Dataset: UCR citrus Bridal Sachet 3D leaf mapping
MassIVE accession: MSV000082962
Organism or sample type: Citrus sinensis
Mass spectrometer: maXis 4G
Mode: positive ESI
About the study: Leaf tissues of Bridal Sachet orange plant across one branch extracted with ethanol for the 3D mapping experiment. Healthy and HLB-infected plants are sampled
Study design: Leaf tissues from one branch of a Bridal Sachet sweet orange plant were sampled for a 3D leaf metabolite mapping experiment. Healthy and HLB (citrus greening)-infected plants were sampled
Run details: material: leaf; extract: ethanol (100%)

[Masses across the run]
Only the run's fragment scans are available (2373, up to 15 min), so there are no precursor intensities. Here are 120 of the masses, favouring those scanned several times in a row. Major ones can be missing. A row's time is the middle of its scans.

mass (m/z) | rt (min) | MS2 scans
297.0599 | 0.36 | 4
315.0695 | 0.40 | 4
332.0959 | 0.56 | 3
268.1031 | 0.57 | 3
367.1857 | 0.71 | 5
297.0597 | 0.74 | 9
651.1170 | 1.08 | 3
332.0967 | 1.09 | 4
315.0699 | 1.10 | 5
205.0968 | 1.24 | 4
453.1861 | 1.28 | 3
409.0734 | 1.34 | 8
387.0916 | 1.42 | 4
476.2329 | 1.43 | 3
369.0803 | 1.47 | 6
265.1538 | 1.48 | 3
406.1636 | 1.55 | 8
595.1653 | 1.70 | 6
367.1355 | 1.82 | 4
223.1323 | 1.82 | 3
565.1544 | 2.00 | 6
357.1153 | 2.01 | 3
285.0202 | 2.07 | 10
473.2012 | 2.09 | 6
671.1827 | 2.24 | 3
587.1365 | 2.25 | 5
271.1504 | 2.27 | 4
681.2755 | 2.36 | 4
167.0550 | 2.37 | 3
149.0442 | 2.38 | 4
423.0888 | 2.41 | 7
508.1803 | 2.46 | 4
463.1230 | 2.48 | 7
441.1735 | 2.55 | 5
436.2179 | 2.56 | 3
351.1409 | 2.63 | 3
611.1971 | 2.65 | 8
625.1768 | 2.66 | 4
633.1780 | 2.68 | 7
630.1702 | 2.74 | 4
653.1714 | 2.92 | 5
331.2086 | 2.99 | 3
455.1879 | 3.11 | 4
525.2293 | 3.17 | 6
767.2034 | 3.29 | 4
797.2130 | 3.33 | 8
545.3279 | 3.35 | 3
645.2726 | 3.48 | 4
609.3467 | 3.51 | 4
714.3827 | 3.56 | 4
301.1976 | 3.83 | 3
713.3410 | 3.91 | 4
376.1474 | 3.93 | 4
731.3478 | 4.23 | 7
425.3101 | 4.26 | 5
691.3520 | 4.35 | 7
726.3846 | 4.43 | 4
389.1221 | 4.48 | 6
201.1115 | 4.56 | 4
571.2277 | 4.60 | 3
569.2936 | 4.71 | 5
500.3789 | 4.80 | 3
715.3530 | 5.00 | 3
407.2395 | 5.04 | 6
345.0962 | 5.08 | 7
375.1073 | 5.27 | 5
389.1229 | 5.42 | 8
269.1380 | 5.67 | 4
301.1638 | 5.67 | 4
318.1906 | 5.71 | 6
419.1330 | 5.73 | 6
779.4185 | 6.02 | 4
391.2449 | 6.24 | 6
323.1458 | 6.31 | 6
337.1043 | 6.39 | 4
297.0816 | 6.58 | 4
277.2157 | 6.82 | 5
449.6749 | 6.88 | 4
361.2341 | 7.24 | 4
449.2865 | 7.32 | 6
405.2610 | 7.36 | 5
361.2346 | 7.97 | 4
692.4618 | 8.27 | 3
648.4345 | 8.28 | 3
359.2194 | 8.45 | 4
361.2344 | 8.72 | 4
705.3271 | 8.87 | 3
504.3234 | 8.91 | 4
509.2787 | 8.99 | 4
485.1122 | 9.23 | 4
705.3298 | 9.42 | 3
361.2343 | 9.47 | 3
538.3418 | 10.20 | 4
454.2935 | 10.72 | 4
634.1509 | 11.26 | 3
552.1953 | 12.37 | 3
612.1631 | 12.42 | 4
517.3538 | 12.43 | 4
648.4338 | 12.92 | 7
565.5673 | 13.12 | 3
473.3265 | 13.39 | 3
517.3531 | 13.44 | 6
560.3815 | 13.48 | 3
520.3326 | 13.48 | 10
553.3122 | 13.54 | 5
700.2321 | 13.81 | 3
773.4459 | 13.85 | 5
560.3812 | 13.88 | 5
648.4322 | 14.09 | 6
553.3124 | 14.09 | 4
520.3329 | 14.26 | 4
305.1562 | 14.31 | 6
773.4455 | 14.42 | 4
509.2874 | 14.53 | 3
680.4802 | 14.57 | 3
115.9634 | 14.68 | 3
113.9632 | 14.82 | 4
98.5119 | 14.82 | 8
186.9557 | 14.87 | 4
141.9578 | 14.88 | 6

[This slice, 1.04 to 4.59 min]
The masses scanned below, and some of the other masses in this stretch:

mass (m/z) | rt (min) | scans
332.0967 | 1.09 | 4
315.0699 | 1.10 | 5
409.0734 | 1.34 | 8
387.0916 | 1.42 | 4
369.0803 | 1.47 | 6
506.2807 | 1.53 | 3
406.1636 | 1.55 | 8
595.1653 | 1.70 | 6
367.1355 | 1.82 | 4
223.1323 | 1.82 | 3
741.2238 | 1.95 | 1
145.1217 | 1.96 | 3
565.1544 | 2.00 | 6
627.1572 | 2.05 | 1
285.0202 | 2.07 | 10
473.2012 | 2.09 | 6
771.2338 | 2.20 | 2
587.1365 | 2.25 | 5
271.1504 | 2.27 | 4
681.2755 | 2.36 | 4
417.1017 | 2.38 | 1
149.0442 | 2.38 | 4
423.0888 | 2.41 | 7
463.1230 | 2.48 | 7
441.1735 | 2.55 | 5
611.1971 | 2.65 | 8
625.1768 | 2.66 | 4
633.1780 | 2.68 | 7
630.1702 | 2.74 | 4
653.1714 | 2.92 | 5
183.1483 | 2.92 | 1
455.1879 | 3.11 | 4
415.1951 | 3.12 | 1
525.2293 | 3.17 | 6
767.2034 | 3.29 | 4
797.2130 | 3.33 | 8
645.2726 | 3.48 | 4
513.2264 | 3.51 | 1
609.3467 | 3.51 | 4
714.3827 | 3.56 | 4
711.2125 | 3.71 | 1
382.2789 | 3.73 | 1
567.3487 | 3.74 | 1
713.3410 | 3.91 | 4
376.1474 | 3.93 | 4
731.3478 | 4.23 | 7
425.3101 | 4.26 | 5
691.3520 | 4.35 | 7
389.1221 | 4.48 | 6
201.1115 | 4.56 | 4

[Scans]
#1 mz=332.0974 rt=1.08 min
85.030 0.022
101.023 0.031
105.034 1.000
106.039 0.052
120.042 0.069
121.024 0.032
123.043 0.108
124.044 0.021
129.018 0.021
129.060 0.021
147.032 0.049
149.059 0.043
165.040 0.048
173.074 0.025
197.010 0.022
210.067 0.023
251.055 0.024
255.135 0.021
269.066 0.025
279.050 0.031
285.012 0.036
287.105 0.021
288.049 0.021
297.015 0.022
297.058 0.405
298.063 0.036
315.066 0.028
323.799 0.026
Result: C13H18NO9+; most likely C13H14O9 as [M+NH4]+. No structure assigned. (p = 0.95).
Assigned peaks: 105.034 C7H5O+ | 123.043 C7H7O2+ | 149.059 C9H9O2+ | 165.040 C5H9O6+ | 297.058 C13H13O8+ loss of H2O + NH3

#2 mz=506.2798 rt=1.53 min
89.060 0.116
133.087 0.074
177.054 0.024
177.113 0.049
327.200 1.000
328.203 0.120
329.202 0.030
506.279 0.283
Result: C20H44NO13+; most likely C20H40O13 as [M+NH4]+. No structure assigned. (p = 0.93). Likely class: Organooxygen compounds.
Chance of each structure for C20H40O13 [M+NH4]+: OCCOCCOCCOCCOCCOCCOCCOC1OC(CO)C(O)C(O)C1O (in silico): 20% | other: 80%
Assigned peaks: 89.060 C4H9O2+ | 133.087 C6H13O3+ | 327.200 C14H31O8+ | 506.279 C20H44NO13+ precursor

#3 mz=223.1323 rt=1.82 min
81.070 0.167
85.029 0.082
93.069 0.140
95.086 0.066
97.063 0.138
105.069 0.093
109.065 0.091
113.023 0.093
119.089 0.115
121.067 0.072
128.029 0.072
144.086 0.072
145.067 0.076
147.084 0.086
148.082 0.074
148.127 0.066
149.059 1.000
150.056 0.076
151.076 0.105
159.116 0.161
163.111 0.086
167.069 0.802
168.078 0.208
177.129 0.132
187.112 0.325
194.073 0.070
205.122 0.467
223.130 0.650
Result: The ion is C13H19O3+. (p = 1.00).
Assigned peaks: 81.070 C6H9+ | 85.029 C4H5O2+ | 93.069 C7H9+ | 95.086 C7H11+ | 105.069 C8H9+ | 109.065 C7H9O+ | 113.023 C5H5O3+ | 149.059 C9H9O2+ loss of C4H10O | 151.076 C9H11O2+ loss of C4H8O | 159.116 C12H15+ loss of CH2O2 + H2O | 163.111 C11H15O+ loss of C2H4O2 | 167.069 C9H11O3+ loss of C4H8 | 187.112 C13H15O+ loss of 2 H2O | 205.122 C13H17O2+ loss of H2O | 223.130 C13H19O3+ precursor

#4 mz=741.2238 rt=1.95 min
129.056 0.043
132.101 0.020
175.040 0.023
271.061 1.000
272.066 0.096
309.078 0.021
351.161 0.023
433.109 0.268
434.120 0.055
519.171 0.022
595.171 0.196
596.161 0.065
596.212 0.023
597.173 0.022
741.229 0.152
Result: The ion is C33H41O19+. (p = 1.00).
Chance of each structure: Pelargonidin 3-robinobioside-5-glucoside, CC1OC(OCC2OC(Oc3cc4c(OC5OC(CO)C(O)C(O)C5O)cc(O)cc4[o+]c3-c3ccc(O)cc3)C(O)C(O)C2O)C(O)C(O)C1O as [M]+: 15% | CC1OC(OC2C(Oc3cc(O)c4c(=O)cc(-c5ccc(OC6OC(CO)C(O)C(O)C6O)cc5)oc4c3)OC(CO)C(O)C2O)C(O)C(O)C1O as [M+H]+: 6% | CC1OC(OCC2OC(Oc3cc4c(O)cc(OC5OC(CO)C(O)C(O)C5O)cc4[o+]c3-c3ccc(O)cc3)C(O)C(O)C2O)C(O)C(O)C1O as [M]+: 3% | other: 76%
Assigned peaks: 271.061 C15H11O5+ | 433.109 C21H21O10+ | 741.229 C33H41O19+ precursor

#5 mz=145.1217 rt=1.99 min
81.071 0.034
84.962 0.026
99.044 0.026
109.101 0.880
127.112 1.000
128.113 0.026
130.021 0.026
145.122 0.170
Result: C8H17O2+; most likely C8H16O2 as [M+H]+. No structure assigned. (p = 0.86).
Chance of each structure for C8H16O2 [M+H]+: Tetrahydro-2,5-dimethyl-2H-pyranmethanol, CC1CCC(C)(CO)OC1: 13% | other: 87%
Assigned peaks: 109.101 C8H13+ loss of 2 H2O | 127.112 C8H15O+ loss of H2O | 145.122 C8H17O2+ precursor

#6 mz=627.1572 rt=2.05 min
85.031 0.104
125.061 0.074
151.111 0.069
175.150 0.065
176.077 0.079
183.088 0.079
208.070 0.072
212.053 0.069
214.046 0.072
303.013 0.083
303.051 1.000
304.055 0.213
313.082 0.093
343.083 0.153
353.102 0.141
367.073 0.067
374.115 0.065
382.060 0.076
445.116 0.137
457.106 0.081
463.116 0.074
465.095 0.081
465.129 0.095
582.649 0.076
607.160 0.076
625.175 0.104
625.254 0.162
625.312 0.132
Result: The ion is C27H31O17+. (p = 0.95). Likely class: Flavonoids.
Assigned peaks: 151.111 C10H15O+ | 303.051 C15H11O7+ | 313.082 C21H13O3+ | 343.083 C11H19O12+ | 353.102 C20H17O6+ | 367.073 C9H19O15+ | 445.116 C15H25O15+

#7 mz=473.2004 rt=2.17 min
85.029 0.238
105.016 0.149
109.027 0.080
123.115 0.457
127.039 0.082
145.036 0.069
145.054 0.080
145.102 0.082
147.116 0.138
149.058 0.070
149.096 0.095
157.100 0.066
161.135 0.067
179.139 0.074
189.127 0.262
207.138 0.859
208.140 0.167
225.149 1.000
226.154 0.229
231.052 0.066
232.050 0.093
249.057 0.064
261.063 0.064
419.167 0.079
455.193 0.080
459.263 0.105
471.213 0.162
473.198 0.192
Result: C22H33O11+; most likely C22H32O11 as [M+H]+. No structure assigned. (p = 0.91).
Assigned peaks: 85.029 C4H5O2+ | 109.027 C6H5O2+ | 123.115 C9H15+ | 127.039 C6H7O3+ | 147.116 C11H15+ | 149.058 C9H9O2+ | 149.096 C10H13O+ | 157.100 C12H13+ | 189.127 C13H17O+ | 207.138 C13H19O2+ | 225.149 C13H21O3+ | 419.167 C22H27O8+ loss of 3 H2O | 455.193 C22H31O10+ loss of H2O | 473.198 C22H33O11+ precursor

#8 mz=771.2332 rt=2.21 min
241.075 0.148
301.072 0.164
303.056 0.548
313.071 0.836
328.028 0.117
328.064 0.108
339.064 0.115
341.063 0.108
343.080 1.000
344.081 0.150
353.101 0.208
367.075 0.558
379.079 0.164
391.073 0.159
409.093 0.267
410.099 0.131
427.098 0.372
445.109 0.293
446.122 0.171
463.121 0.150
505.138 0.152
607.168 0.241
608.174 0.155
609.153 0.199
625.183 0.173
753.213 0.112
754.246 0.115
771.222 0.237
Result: C34H43O20+; most likely C34H42O20 as [M+H]+. No structure assigned. (p = 0.92).
Assigned peaks: 301.072 C16H13O6+ | 303.056 C8H15O12+ | 313.071 C17H13O6+ | 341.063 C18H13O7+ | 343.080 C18H15O7+ | 353.101 C20H17O6+ | 379.079 C21H15O7+ | 427.098 C22H19O9+ | 445.109 C22H21O10+ | 463.121 C22H23O11+ | 505.138 C17H29O17+ | 609.153 C31H29O13+ | 771.222 C34H43O20+ precursor

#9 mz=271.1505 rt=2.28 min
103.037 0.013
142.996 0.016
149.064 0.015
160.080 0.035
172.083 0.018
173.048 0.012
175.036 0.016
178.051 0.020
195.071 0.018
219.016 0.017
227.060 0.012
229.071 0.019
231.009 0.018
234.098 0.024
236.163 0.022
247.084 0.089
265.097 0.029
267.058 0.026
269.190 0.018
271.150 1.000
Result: Small ions: 142.996 C5H3O5+, 103.037 C4H7O3+.

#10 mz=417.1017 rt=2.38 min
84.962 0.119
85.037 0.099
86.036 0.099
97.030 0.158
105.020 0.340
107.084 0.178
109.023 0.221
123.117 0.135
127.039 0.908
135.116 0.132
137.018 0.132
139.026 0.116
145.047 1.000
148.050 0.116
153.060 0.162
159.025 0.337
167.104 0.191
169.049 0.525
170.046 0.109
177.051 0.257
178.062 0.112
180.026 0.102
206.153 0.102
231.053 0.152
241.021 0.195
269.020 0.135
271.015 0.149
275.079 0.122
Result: The ion is C17H21O12+. This scan alone may not settle the call.

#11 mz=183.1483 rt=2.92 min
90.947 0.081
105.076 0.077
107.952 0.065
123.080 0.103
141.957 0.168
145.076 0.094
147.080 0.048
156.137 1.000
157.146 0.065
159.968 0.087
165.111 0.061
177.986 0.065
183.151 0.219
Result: C10H19N2O+; most likely C10H18N2O as [M+H]+. No structure assigned. (p = 0.94).
Chance of each structure for C10H18N2O [M+H]+: 2-methyl-2-(oxolan-2-ylmethylamino)butanenitrile, CCC(C)(C#N)NCC1CCCO1: 4% | 2-(oxolan-2-ylmethylamino)pentanenitrile, CCCC(C#N)NCC1CCCO1: 3% | CN(CC1CCCO1)C(C)(C)C#N: 3% | other: 90%
Assigned peaks: 123.080 C8H11O+ loss of C2H8N2 | 156.137 C9H18NO+ loss of HCN

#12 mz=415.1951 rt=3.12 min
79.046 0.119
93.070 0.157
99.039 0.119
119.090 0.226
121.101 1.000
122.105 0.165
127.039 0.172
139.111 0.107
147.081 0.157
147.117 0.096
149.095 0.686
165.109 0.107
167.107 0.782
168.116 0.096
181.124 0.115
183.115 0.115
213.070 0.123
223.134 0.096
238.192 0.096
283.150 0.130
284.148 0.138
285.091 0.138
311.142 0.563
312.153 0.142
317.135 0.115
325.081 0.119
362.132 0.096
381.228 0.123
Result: Best ion formula, uncertain: C20H31O9+. (p = 0.75).
Assigned peaks: 93.070 C7H9+ | 121.101 C9H13+ | 127.039 C6H7O3+ | 139.111 C9H15O+ | 147.081 C10H11O+ | 147.117 C11H15+ | 149.095 C10H13O+ | 167.107 C10H15O2+ | 183.115 C14H15+ | 213.070 C17H9+ | 223.134 C13H19O3+ | 317.135 C18H21O5+

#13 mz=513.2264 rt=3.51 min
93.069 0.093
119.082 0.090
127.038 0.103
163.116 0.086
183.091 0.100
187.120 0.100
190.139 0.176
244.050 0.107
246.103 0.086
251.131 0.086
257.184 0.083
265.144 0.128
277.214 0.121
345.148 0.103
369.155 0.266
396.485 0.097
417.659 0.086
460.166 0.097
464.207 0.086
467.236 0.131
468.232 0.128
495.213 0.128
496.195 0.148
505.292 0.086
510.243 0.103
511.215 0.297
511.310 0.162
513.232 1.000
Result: Formula C23H26F2N10O2 ([M+H]+), rings plus double bonds: 15. No structure assigned.
Assigned peaks: 93.069 C7H9+ | 119.082 C4H11N2O2+ | 187.120 C7H15N4O2+ | 495.213 C23H25F2N10O+ loss of H2O | 496.195 C23H24F2N9O2+ loss of NH3 | 513.232 C23H27F2N10O2+ precursor

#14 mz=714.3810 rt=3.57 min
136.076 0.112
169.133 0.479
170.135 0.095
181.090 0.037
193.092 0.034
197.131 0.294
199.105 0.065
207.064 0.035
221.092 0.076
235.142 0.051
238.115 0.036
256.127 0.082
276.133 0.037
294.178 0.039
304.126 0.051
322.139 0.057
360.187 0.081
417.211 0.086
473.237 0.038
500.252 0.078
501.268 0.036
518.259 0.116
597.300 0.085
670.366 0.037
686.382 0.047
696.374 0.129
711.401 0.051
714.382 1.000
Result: C35H52N7O9+; most likely C35H51N7O9 as [M+H]+. No structure assigned. (p = 0.94). Likely class: Carboxylic acids and derivatives.
Chance of each structure for C35H51N7O9 [M+H]+: CC(C)C1NC(=O)C2CCCN2C(=O)C(C(C)C)NC(=O)C2CCCN2C(=O)C(C(C)O)NC(=O)CNC(=O)C(Cc2ccc(O)cc2)NC1=O (in silico): 21% | other: 79%
Assigned peaks: 136.076 C8H10NO+ | 169.133 C9H17N2O+ | 193.092 C5H13N4O4+ | 197.131 C15H17+ | 221.092 C11H13N2O3+ | 235.142 C13H19N2O2+ | 238.115 C6H16N5O5+ | 276.133 C14H18N3O3+ | 686.382 C34H52N7O8+ loss of CO | 696.374 C35H50N7O8+ loss of H2O | 714.382 C35H52N7O9+ precursor

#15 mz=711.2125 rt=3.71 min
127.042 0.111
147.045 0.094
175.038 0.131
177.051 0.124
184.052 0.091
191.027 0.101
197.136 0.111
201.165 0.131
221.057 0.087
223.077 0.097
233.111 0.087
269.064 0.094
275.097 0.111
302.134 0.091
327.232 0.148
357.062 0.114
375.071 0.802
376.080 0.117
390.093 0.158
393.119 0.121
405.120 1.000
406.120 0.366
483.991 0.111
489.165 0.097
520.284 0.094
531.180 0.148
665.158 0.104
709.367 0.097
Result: The ion is C32H39O18+. (p = 0.92).
Assigned peaks: 175.038 C10H7O3+ | 221.057 C15H9O2+ | 223.077 C15H11O2+ | 269.064 C12H13O7+ | 275.097 C8H19O10+ | 327.232 C22H31O2+ | 375.071 C18H15O9+ | 531.180 C27H31O11+

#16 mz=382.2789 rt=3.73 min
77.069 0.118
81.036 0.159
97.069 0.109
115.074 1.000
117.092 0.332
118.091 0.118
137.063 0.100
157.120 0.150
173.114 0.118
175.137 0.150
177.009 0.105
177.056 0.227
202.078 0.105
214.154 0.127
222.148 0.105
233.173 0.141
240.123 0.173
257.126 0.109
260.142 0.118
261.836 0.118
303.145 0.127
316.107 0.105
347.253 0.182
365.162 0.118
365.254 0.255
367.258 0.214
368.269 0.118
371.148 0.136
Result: Losses from the precursor: NH3 to 365.254. Candidate ion formulas, none certain: C18H40NO7+ 0.53. Top candidate: [M+NH4]+ of C18H36O7. Under C18H40NO7+: assigned product ions: 365.254 C18H37O7+, 233.173 C12H25O4+, 157.120 C9H17O2+, 117.092 C6H13O2+, 115.074 C6H11O2+.

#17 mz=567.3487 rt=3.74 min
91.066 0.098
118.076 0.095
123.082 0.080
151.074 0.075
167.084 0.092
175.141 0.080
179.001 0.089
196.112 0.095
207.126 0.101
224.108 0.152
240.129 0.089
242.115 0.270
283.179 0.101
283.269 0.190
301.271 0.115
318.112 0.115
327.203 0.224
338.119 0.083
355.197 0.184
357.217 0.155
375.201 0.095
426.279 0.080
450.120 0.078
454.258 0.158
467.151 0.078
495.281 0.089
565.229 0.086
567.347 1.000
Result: Best ion formula, uncertain: C27H47N6O7+. (p = 0.58).
Chance of each structure for C27H46N6O7 [M+H]+: Cyclo(glycylleucylvalylleucylprolylseryl), CC(C)CC1N=C(O)C(C(C)C)N=C(O)C(CC(C)C)N=C(O)CN=C(O)C(CO)N=C(O)C2CCCN2C1=O: 21% | other: 79%
Assigned peaks: 151.074 C9H11O2+ | 167.084 C13H11+ | 196.112 C14H14N+ | 224.108 C15H14NO+ | 240.129 C6H18N5O5+ | 283.179 C18H23N2O+ | 338.119 C16H20NO7+ | 355.197 C16H27N4O5+ | 375.201 C19H27N4O4+ | 495.281 C24H39N4O7+ loss of C3H8N2 | 567.347 C27H47N6O7+ precursor

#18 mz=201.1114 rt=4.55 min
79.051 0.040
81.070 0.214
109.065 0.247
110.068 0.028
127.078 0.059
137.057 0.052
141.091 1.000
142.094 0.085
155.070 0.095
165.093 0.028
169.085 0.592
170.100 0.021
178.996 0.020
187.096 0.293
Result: C10H17O4+; most likely C10H16O4 as [M+H]+. No structure assigned. (p = 0.98).
Chance of each structure for C10H16O4 [M+H]+: dimethyl cyclohexanedicarboxylate, COC(=O)C1CCC(C(=O)OC)CC1: 21% | dimethyl cyclohexane-1,1-dicarboxylate, COC(=O)C1(C(=O)OC)CCCCC1: 8% | dimethyl (1R,2R)-cyclohexane-1,2-dicarboxylate, COC(=O)C1CCCCC1C(=O)OC: 4% | dimethyl 3-methylcyclopentane-1,1-dicarboxylate, COC(=O)C1(C(=O)OC)CCC(C)C1: 4% | other: 63%
Assigned peaks: 81.070 C6H9+ | 109.065 C7H9O+ loss of C3H8O3 | 141.091 C8H13O2+ loss of C2H4O2 | 155.070 C8H11O3+ loss of C2H6O | 169.085 C9H13O3+ loss of CH4O | 187.096 C9H15O4+ loss of CH2

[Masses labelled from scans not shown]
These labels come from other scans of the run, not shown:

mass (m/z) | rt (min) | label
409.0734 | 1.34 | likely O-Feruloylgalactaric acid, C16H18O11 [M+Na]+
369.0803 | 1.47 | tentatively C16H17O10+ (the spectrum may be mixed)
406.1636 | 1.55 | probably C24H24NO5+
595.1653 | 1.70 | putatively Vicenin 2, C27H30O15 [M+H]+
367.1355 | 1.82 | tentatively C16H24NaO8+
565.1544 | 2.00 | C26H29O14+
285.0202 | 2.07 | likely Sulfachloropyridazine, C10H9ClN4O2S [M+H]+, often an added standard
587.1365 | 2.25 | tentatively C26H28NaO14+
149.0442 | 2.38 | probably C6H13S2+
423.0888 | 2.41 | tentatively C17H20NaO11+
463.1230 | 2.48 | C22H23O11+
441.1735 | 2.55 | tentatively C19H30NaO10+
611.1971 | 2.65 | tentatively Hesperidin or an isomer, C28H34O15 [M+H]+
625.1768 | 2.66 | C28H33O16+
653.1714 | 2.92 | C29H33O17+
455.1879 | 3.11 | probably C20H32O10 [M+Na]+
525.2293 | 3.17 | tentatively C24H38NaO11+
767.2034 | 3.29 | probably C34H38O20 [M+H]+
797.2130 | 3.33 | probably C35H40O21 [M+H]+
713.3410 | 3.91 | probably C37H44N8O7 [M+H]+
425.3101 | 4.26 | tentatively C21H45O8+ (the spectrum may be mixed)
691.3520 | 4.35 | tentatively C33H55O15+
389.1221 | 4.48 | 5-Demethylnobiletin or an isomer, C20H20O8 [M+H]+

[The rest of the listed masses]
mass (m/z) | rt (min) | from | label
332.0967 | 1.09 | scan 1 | probably C13H14O9 [M+NH4]+
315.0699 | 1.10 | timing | probably [M+H]+ of the molecule that gives 332.0967 (C13H14O9)
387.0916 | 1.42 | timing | probably [M+H]+ of the molecule that gives 409.0734 (likely O-Feruloylgalactaric acid)
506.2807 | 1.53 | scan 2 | probably C20H40O13 [M+NH4]+
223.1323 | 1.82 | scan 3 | C13H19O3+
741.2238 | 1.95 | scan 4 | C33H41O19+
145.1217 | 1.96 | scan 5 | probably C8H16O2 [M+H]+
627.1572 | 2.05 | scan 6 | C27H31O17+
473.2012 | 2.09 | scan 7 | probably C22H32O11 [M+H]+
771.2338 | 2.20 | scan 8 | probably C34H42O20 [M+H]+
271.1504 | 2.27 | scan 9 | unknown
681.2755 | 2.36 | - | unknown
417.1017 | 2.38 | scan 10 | probably C17H21O12+
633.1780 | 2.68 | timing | probably [M+Na]+ of the molecule that gives 611.1971 (tentatively Hesperidin or an isomer)
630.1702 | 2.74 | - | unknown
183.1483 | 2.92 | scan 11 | probably C10H18N2O [M+H]+
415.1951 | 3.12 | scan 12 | tentatively C20H31O9+
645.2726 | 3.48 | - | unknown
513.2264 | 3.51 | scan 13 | probably C23H26F2N10O2 [M+H]+
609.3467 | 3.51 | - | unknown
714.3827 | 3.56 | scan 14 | probably C35H51N7O9 [M+H]+
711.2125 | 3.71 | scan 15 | C32H39O18+
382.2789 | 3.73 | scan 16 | unknown
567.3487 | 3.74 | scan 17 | tentatively C27H47N6O7+
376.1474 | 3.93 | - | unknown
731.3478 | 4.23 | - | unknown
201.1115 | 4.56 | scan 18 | probably C10H16O4 [M+H]+

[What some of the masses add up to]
- At 1.09 min, 2 masses probably come from one molecule, C13H14O9: 332.0967 [M+NH4]+ and 315.0699 [M+H]+.
- At 1.34 min, 2 masses probably come from one molecule, likely O-Feruloylgalactaric acid (C16H18O11): 409.0734 [M+Na]+ and 387.0916 [M+H]+.
- At 2.65 min, 2 masses probably come from one molecule, tentatively Hesperidin or an isomer (C28H34O15): 611.1971 [M+H]+ and 633.1780 [M+Na]+.